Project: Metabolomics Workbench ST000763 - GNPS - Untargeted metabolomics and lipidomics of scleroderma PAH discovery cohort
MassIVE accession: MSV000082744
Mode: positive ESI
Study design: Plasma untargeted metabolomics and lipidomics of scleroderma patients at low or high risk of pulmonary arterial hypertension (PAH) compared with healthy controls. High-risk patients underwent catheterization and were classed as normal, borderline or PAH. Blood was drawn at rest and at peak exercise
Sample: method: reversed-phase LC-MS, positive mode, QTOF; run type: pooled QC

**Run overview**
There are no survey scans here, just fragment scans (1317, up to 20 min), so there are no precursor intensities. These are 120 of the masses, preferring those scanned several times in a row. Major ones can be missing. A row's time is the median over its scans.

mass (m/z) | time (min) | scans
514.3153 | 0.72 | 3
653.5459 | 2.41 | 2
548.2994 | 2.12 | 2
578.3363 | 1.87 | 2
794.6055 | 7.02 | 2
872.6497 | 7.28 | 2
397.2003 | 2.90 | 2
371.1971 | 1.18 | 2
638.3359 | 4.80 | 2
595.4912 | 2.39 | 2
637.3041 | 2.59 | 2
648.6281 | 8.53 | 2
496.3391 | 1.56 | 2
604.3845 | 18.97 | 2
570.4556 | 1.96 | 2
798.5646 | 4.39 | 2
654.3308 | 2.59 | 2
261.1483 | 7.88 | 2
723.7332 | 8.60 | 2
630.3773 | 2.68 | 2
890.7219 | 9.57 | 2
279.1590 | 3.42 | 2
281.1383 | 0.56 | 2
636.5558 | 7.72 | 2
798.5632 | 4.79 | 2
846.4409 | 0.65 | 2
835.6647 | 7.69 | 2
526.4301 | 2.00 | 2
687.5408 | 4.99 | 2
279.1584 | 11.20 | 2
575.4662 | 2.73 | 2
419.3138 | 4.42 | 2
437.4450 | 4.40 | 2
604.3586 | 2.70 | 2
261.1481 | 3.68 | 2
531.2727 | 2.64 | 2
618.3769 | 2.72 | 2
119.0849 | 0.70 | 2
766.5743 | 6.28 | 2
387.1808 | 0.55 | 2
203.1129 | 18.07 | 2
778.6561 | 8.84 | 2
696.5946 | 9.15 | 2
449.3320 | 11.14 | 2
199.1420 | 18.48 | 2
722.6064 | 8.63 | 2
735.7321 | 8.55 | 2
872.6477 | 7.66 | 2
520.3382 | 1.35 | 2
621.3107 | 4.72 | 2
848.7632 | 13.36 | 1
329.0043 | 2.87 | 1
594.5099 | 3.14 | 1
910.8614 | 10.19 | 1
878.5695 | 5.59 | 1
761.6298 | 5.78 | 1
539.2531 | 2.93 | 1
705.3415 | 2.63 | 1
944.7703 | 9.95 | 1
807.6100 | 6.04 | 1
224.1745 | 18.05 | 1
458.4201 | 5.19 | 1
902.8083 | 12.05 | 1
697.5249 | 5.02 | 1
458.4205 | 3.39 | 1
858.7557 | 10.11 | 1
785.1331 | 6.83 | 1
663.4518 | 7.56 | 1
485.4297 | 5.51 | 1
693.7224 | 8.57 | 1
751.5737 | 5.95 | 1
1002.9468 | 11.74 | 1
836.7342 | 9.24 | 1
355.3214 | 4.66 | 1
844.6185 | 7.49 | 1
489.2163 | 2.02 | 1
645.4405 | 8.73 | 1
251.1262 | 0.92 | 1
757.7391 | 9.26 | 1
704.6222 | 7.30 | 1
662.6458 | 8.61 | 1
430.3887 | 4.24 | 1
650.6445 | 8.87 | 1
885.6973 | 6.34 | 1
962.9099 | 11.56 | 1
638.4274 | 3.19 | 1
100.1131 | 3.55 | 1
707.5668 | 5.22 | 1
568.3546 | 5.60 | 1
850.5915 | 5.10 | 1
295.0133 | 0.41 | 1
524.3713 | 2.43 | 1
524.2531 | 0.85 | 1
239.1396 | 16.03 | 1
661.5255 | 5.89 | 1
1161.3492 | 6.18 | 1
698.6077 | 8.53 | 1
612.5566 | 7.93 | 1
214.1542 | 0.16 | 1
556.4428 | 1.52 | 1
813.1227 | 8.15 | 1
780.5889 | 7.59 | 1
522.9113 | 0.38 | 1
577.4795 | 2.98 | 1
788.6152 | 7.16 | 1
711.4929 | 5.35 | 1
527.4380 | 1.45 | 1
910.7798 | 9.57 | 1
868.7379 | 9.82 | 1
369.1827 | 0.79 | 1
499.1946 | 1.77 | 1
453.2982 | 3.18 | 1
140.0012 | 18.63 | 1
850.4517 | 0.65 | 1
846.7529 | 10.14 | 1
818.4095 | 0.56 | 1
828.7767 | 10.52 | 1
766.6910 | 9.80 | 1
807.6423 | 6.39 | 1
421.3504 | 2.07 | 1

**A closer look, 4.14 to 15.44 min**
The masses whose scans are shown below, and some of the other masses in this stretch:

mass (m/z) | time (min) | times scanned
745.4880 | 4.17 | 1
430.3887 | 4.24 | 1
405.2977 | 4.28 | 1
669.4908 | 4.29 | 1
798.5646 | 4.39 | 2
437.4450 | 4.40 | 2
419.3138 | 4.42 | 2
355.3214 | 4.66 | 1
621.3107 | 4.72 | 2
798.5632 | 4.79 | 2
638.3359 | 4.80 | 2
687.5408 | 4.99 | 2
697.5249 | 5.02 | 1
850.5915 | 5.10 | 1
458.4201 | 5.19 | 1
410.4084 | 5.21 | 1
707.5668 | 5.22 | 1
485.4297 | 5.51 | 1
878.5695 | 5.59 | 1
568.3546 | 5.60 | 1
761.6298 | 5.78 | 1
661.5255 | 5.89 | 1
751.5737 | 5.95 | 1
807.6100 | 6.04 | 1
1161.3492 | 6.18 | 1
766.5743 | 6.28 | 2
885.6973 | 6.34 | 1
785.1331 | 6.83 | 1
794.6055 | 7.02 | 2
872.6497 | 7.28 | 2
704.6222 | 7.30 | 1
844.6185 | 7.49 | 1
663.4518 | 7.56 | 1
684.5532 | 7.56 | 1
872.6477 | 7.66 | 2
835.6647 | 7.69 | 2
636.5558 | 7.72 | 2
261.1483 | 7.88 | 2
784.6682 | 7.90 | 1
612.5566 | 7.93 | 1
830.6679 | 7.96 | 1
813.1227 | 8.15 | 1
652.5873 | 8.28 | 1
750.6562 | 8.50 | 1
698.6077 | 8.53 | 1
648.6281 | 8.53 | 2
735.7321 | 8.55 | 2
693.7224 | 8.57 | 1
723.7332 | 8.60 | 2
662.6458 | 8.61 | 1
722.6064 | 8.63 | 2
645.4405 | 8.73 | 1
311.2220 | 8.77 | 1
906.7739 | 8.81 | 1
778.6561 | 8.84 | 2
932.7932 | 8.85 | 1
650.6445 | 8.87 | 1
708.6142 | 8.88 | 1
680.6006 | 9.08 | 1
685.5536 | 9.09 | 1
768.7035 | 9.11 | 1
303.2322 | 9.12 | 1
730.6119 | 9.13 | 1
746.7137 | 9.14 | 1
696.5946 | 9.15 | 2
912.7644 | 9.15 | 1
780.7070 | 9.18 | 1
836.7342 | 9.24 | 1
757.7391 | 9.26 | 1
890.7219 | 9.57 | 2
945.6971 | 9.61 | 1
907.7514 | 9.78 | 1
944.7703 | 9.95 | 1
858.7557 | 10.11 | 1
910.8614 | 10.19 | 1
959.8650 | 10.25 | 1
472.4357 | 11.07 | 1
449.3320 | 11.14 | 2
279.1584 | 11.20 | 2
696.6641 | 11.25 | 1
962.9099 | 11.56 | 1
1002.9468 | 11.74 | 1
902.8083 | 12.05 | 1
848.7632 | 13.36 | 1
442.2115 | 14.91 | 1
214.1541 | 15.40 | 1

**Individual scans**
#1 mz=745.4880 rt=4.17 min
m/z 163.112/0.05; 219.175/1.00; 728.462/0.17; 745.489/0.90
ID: Tentatively CC(C)(C)c1cc(Cn2c(=O)n(Cc3cc(C(C)(C)C)c(O)c(C(C)(C)C)c3)c(=O)n(Cc3cc(C(C)(C)C)c(O)c(C(C)(C)C)c3)c2=O)ccc1O (C44H61N3O6, [M+NH4]+).
Peak formulas, by exact mass: 163.112: C11H15O+; 219.175: C15H23O+; 728.462: C44H62N3O6+; 745.489: C44H65N4O6+ (precursor)
Ranked candidates for C44H61N3O6 [M+NH4]+: 0.67 CC(C)(C)c1cc(Cn2c(=O)n(Cc3cc(C(C)(C)C)c(O)c(C(C)(C)C)c3)c(=O)n(Cc3cc(C(C)(C)C)c(O)c(C(C)(C)C)c3)c2=O)ccc1O; 0.33 other

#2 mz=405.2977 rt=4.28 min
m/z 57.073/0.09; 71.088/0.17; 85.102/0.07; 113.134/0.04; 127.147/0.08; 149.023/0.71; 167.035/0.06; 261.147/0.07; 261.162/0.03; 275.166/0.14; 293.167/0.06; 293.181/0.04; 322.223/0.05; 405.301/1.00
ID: C25H41O4+; most likely C25H40O4 as [M+H]+. No structure assigned. A better scan would help confirm this.
Peak formulas, by exact mass: 85.102: C6H13+; 149.023: C8H5O3+; 275.166: C17H23O3+; 405.301: C25H41O4+ (precursor)
Ranked candidates for C25H40O4 [M+H]+: 0.12 CC(C)CCCCCCOC(=O)c1ccccc1C(=O)OCCCCCC(C)C; 0.05 2-O-nonyl 1-O-octyl benzene-1,2-dicarboxylate, CCCCCCCCCOC(=O)c1ccccc1C(=O)OCCCCCCCC; 0.04 2-O-nonan-2-yl 1-O-octyl benzene-1,2-dicarboxylate, CCCCCCCCOC(=O)c1ccccc1C(=O)OC(C)CCCCCCC; 0.04 2-O-(6-methylheptyl) 1-O-nonyl benzene-1,2-dicarboxylate, CCCCCCCCCOC(=O)c1ccccc1C(=O)OCCCCCC(C)C; 0.75 other

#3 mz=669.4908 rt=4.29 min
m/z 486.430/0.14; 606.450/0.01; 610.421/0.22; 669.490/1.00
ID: C35H71N2NaO6P+; most likely C35H71N2O6P as [M+Na]+. No structure assigned.
Peak formulas, by exact mass: 610.421: C32H62NNaO6P+; 669.490: C35H71N2NaO6P+ (precursor)

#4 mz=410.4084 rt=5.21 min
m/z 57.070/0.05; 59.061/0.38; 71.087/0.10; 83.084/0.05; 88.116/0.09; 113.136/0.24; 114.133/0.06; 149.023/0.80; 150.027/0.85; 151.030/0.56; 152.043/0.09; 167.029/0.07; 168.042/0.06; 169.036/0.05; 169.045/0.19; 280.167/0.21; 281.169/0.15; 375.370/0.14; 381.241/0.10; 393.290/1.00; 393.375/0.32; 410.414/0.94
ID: Small ions: 59.061 C2H7N2+, 57.070 C4H9+.

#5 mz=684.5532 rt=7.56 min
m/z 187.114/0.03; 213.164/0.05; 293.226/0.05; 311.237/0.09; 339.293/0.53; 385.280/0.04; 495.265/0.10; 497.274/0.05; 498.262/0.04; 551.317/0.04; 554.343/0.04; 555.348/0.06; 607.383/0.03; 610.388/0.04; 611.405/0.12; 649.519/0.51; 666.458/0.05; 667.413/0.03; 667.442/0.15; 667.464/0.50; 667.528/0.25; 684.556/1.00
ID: Ion formula C43H74NO5+; adduct and structure open.
Peak formulas, by exact mass: 213.164: C16H21+; 293.226: C22H29+; 311.237: C22H31O+; 339.293: C24H37N+•; 649.519: C43H69O4+; 667.528: C43H71O5+; 684.556: C43H74NO5+ (precursor)

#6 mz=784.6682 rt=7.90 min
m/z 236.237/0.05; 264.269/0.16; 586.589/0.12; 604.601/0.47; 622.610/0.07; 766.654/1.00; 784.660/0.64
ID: Ion C46H90NO8+; neutral C46H89NO8, RDBE 3; structure open.
Peak formulas, by exact mass: 236.237: C16H30N+; 264.269: C18H34N+; 586.589: C40H76NO+; 604.601: C40H78NO2+; 622.610: C40H80NO3+; 766.654: C46H88NO7+; 784.660: C46H90NO8+ (precursor)

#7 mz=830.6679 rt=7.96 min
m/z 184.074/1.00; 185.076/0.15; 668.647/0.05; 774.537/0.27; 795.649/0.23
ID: Tentatively the lipid PC 39:1 (C47H92NO8P, [M+H]+). A better scan would help confirm this.
Peak formulas, by exact mass: 184.074: C5H15NO4P+; 795.649: C47H90NO6P+•

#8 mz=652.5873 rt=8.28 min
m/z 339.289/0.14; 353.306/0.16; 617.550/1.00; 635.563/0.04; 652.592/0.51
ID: C40H78NO5+; most likely C40H74O5 as [M+NH4]+. No structure assigned.
Peak formulas, by exact mass: 339.289: C21H39O3+; 353.306: C22H41O3+; 617.550: C40H73O4+; 635.563: C40H75O5+; 652.592: C40H78NO5+ (precursor)

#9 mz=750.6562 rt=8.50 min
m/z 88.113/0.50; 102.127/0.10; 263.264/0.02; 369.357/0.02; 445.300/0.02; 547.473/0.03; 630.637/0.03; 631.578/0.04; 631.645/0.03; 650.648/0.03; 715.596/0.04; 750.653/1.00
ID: Tentative composition C46H88NO6+. A better scan would help confirm this.

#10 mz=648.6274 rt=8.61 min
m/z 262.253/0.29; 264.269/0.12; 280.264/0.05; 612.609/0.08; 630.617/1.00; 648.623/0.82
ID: Tentative: Cer 42:2;O2 (C42H81NO3, [M+H]+).
Peak formulas, by exact mass: 264.269: C18H34N+; 612.609: C42H78NO+; 630.617: C42H80NO2+; 648.623: C42H82NO3+ (precursor)

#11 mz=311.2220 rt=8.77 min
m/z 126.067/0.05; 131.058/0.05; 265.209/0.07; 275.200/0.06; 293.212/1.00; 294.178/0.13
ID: C18H31O4+; most likely C18H30O4 as [M+H]+. No structure assigned.
Peak formulas, by exact mass: 275.200: C18H27O2+; 293.212: C18H29O3+

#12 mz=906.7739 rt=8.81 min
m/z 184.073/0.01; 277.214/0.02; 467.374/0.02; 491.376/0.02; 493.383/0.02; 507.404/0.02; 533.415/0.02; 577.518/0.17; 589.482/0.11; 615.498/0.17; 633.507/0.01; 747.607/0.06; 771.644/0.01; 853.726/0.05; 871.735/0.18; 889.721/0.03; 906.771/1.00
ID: Tentative composition C55H104NO8+.
Peak formulas, by exact mass: 467.374: C28H51O5+; 493.383: C37H49+; 507.404: C31H55O5+; 577.518: C37H69O4+; 589.482: C37H65O5+; 633.507: C39H69O6+; 853.726: C55H97O6+; 871.735: C55H99O7+; 906.771: C55H104NO8+ (precursor)

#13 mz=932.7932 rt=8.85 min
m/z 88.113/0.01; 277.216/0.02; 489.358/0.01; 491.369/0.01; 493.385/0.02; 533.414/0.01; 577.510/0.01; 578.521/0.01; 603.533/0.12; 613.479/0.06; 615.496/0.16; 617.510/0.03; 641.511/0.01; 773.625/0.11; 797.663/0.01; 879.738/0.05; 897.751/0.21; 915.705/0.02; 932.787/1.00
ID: Ion formula C57H106NO8+; adduct and structure open.
Peak formulas, by exact mass: 277.216: C18H29O2+; 489.358: C30H49O5+; 491.369: C37H47+; 493.385: C37H49+; 603.533: C39H71O4+; 615.496: C39H67O5+; 773.625: C48H85O7+; 897.751: C57H101O7+; 932.787: C57H106NO8+ (precursor)

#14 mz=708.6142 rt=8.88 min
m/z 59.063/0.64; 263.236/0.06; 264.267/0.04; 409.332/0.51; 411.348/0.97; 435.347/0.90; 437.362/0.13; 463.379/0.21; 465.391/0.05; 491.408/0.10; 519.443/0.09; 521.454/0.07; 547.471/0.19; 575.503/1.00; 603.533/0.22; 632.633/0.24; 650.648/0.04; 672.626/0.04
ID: Ion formula C43H82NO6+; adduct and structure open.
Peak formulas, by exact mass: 263.236: C18H31O+; 264.267: C18H34N+; 409.332: C25H45O4+; 411.348: C25H47O4+; 435.347: C27H47O4+; 437.362: C27H49O4+; 463.379: C29H51O4+; 491.408: C31H55O4+; 519.443: C33H59O4+; 521.454: C33H61O4+; 547.471: C35H63O4+; 575.503: C37H67O4+; 603.533: C39H71O4+

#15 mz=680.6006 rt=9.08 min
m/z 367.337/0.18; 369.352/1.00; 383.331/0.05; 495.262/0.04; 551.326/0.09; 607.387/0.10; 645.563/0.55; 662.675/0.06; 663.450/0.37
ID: C45H78NO3+; most likely C45H74O3 as [M+NH4]+. No structure assigned. Likely class: Steroids and steroid derivatives.
Peak formulas, by exact mass: 367.337: C27H43+; 369.352: C27H45+; 383.331: C27H43O+; 645.563: C45H73O2+

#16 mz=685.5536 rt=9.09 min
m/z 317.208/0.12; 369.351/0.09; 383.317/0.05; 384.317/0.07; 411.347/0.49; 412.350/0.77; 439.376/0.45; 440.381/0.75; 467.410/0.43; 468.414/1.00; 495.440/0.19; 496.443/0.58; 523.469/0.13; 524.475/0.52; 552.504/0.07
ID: Elutes with scan 15, and the two masses fit one molecule, C45H74O3, as [M+NH4]+ there and [M+Na]+ here. That would make the ion C45H74NaO3+.

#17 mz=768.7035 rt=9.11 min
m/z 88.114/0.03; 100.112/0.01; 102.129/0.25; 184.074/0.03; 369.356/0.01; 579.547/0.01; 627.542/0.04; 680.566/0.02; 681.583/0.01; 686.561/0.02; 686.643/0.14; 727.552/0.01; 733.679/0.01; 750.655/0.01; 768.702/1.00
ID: Small ions: 102.129 C6H16N+, 100.112 C6H14N+.

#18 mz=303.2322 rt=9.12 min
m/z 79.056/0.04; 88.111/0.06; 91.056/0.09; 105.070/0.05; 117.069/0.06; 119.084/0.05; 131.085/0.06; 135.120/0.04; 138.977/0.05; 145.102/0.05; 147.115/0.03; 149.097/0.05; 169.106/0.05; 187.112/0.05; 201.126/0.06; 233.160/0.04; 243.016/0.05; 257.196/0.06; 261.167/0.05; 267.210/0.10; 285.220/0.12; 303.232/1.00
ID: Ion formula C20H31O2+; adduct and structure open.

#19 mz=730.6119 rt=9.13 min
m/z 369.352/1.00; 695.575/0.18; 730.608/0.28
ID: Likely the lipid CE 22:6;O (C49H76O3, [M+NH4]+).
Peak formulas, by exact mass: 369.352: C27H45+; 695.575: C49H75O2+; 730.608: C49H80NO3+ (precursor)

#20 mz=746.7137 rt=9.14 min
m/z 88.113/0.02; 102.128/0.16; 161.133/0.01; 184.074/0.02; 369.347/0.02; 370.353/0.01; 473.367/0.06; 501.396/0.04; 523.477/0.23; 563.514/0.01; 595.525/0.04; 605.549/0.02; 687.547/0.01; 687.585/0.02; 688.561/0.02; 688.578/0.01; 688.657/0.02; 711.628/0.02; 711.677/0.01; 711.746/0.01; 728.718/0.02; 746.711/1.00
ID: Small ions: 161.133 C12H17+, 102.128 C6H16N+, 88.113 C5H14N+.

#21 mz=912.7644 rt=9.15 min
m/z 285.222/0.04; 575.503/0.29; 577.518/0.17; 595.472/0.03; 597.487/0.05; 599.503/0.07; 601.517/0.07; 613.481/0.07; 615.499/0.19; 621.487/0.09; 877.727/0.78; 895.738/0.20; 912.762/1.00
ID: Tentative composition C57H102NO7+.
Peak formulas, by exact mass: 285.222: C20H29O+; 575.503: C37H67O4+; 577.518: C37H69O4+; 595.472: C39H63O4+; 597.487: C39H65O4+; 599.503: C39H67O4+; 601.517: C39H69O4+; 613.481: C39H65O5+; 615.499: C39H67O5+; 877.727: C57H97O6+; 895.738: C57H99O7+; 912.762: C57H102NO7+ (precursor)

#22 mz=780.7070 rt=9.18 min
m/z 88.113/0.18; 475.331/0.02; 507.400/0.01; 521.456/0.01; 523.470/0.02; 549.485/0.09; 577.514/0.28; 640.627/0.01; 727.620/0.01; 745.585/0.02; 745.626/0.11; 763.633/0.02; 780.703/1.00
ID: Ion formula C48H94NO6+; adduct and structure open. A better scan would help confirm this.

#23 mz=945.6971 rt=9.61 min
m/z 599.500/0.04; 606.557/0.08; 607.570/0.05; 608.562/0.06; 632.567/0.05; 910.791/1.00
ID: Tentative composition C61H94NaO6+. Another ion of the same compound would help confirm this.

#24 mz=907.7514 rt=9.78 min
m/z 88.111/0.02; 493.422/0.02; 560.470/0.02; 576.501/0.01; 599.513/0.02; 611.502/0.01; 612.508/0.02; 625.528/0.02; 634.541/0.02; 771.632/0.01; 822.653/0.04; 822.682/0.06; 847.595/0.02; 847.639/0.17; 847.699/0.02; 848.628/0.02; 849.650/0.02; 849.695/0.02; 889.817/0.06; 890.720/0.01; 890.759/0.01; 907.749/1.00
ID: Tentative composition C58H100NO6+. The selected precursor is its M+1 isotope peak.

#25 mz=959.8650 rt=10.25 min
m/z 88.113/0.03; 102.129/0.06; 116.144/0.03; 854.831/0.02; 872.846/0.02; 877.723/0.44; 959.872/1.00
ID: Small ions: 116.144 C7H18N+, 102.129 C6H16N+, 88.113 C5H14N+.

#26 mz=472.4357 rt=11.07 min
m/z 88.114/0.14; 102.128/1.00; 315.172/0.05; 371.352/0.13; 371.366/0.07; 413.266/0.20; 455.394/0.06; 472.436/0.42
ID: Candidate ion formulas, none certain: C28H58NO4+ 0.62. Assuming C28H58NO4+: fragment formulas: 371.366 C27H47+, 371.352 C23H47O3+, 102.128 C6H16N+.

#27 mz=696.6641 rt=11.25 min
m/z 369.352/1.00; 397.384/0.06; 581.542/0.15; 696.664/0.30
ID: CE 20:1, C47H82O2, [M+NH4]+; cholesteryl ester by its class-specific fragments. Double-bond position and branching are not determined.
Peak formulas, by exact mass: 369.352: C27H45+; 397.384: C29H49+; 696.664: C47H86NO2+ (precursor)

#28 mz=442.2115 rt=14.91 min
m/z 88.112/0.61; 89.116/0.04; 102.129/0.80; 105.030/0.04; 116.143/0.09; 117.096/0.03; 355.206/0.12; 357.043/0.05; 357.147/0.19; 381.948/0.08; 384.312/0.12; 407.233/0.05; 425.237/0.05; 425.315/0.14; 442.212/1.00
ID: Small ions: 116.143 C7H18N+, 102.129 C6H16N+, 88.112 C5H14N+. Candidate ion formulas, none certain: C27H28N3O3+ 0.24.

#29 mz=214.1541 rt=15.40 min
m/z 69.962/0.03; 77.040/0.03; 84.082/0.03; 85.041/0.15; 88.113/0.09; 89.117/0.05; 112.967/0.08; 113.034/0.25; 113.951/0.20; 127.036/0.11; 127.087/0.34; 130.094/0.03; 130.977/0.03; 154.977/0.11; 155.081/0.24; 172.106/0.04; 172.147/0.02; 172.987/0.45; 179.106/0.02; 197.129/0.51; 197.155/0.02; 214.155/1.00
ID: C10H20N3O2+; most likely C10H19N3O2 as [M+H]+. No structure assigned.
Peak formulas, by exact mass: 77.040: C6H5+; 88.113: C5H14N+; 113.034: C4H5N2O2+; 127.087: C6H11N2O+; 155.081: C7H11N2O2+; 197.129: C10H17N2O2+; 214.155: C10H20N3O2+ (precursor)

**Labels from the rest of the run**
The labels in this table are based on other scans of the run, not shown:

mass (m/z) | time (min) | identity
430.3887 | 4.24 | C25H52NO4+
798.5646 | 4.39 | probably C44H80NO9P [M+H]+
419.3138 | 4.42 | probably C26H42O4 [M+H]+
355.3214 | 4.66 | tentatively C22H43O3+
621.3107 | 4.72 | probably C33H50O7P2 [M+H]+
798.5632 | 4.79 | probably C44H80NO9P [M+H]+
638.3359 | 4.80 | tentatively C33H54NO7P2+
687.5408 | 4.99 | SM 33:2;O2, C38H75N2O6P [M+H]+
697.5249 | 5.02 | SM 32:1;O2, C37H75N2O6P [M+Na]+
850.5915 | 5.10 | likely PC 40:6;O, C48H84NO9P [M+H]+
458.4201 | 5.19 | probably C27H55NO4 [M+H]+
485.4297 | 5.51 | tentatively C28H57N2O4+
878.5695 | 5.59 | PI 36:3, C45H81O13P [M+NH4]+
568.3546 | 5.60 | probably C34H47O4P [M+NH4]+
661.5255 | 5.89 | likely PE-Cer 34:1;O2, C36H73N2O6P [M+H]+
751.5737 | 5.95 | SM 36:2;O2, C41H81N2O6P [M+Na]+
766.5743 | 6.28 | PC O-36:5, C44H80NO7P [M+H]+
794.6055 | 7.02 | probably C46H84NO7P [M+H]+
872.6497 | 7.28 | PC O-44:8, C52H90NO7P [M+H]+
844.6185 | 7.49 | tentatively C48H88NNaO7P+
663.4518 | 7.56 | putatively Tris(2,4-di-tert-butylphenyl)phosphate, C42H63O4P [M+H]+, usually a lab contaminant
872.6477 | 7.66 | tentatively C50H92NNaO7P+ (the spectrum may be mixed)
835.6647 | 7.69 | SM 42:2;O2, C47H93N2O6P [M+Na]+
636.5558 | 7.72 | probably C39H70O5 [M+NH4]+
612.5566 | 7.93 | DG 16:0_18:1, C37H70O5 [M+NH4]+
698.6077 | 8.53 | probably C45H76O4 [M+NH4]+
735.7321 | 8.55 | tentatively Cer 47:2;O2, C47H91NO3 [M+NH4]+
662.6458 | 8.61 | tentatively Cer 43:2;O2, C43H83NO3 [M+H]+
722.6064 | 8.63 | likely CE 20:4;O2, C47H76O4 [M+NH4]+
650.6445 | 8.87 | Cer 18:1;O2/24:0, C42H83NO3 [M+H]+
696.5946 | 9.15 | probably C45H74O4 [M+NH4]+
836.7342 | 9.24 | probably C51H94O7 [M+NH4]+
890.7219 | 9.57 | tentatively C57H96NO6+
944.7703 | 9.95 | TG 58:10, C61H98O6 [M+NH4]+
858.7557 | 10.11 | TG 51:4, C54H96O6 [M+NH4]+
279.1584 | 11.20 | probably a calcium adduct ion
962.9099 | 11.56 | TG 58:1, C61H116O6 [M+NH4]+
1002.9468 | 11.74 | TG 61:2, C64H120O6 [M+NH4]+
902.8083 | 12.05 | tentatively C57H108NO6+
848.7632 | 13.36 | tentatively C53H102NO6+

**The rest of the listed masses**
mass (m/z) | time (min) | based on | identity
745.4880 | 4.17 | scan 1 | tentatively CC(C)(C)c1cc(Cn2c(=O)n(Cc3cc(C(C)(C)C)c(O)c(C(C)(C)C)c3)c(=O)n(Cc3cc(C(C)(C)C)c(O)c(C(C)(C)C)c3)c2=O)ccc1O, C44H61N3O6 [M+NH4]+, usually a lab contaminant
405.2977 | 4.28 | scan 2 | probably C25H40O4 [M+H]+
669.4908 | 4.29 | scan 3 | probably C35H71N2O6P [M+Na]+
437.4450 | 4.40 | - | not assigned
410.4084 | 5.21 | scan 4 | not assigned
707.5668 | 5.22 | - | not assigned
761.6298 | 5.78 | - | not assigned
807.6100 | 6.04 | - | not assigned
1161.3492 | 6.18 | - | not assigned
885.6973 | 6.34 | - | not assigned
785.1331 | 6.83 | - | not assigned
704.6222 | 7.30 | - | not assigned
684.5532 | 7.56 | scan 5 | C43H74NO5+
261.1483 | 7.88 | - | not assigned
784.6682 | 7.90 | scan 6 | C46H90NO8+
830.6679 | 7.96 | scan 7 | tentatively PC 39:1, C47H92NO8P [M+H]+
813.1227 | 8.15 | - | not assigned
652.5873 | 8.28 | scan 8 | probably C40H74O5 [M+NH4]+
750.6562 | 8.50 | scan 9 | tentatively C46H88NO6+
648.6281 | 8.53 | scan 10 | tentatively Cer 42:2;O2 or an isomer, C42H81NO3 [M+H]+
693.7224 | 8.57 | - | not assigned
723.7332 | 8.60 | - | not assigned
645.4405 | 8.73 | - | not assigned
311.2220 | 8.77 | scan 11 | probably C18H30O4 [M+H]+
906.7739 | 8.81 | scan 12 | tentatively C55H104NO8+
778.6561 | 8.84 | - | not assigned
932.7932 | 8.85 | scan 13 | C57H106NO8+
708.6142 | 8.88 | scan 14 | C43H82NO6+
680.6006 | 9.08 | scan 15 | probably C45H74O3 [M+NH4]+
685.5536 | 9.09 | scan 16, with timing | probably [M+Na]+ of the molecule that gives 680.6006 (C45H74O3)
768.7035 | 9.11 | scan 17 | not assigned
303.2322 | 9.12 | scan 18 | probably C20H31O2+
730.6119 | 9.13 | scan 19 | likely CE 22:6;O, C49H76O3 [M+NH4]+
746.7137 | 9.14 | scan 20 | not assigned
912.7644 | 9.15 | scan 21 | tentatively C57H102NO7+
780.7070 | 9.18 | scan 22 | probably C48H94NO6+
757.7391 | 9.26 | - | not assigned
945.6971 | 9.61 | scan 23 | tentatively C61H94NaO6+
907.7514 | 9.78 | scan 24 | perhaps an isotope peak of C58H100NO6+
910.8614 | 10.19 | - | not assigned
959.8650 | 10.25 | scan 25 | not assigned
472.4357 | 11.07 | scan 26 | not assigned
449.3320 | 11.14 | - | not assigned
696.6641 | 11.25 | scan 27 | CE 20:1, C47H82O2 [M+NH4]+
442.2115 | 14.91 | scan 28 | not assigned
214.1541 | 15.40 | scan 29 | probably C10H19N3O2 [M+H]+

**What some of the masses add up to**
- At 9.08 min, 2 masses probably come from one molecule, C45H74O3: 680.6006 [M+NH4]+ and 685.5536 [M+Na]+.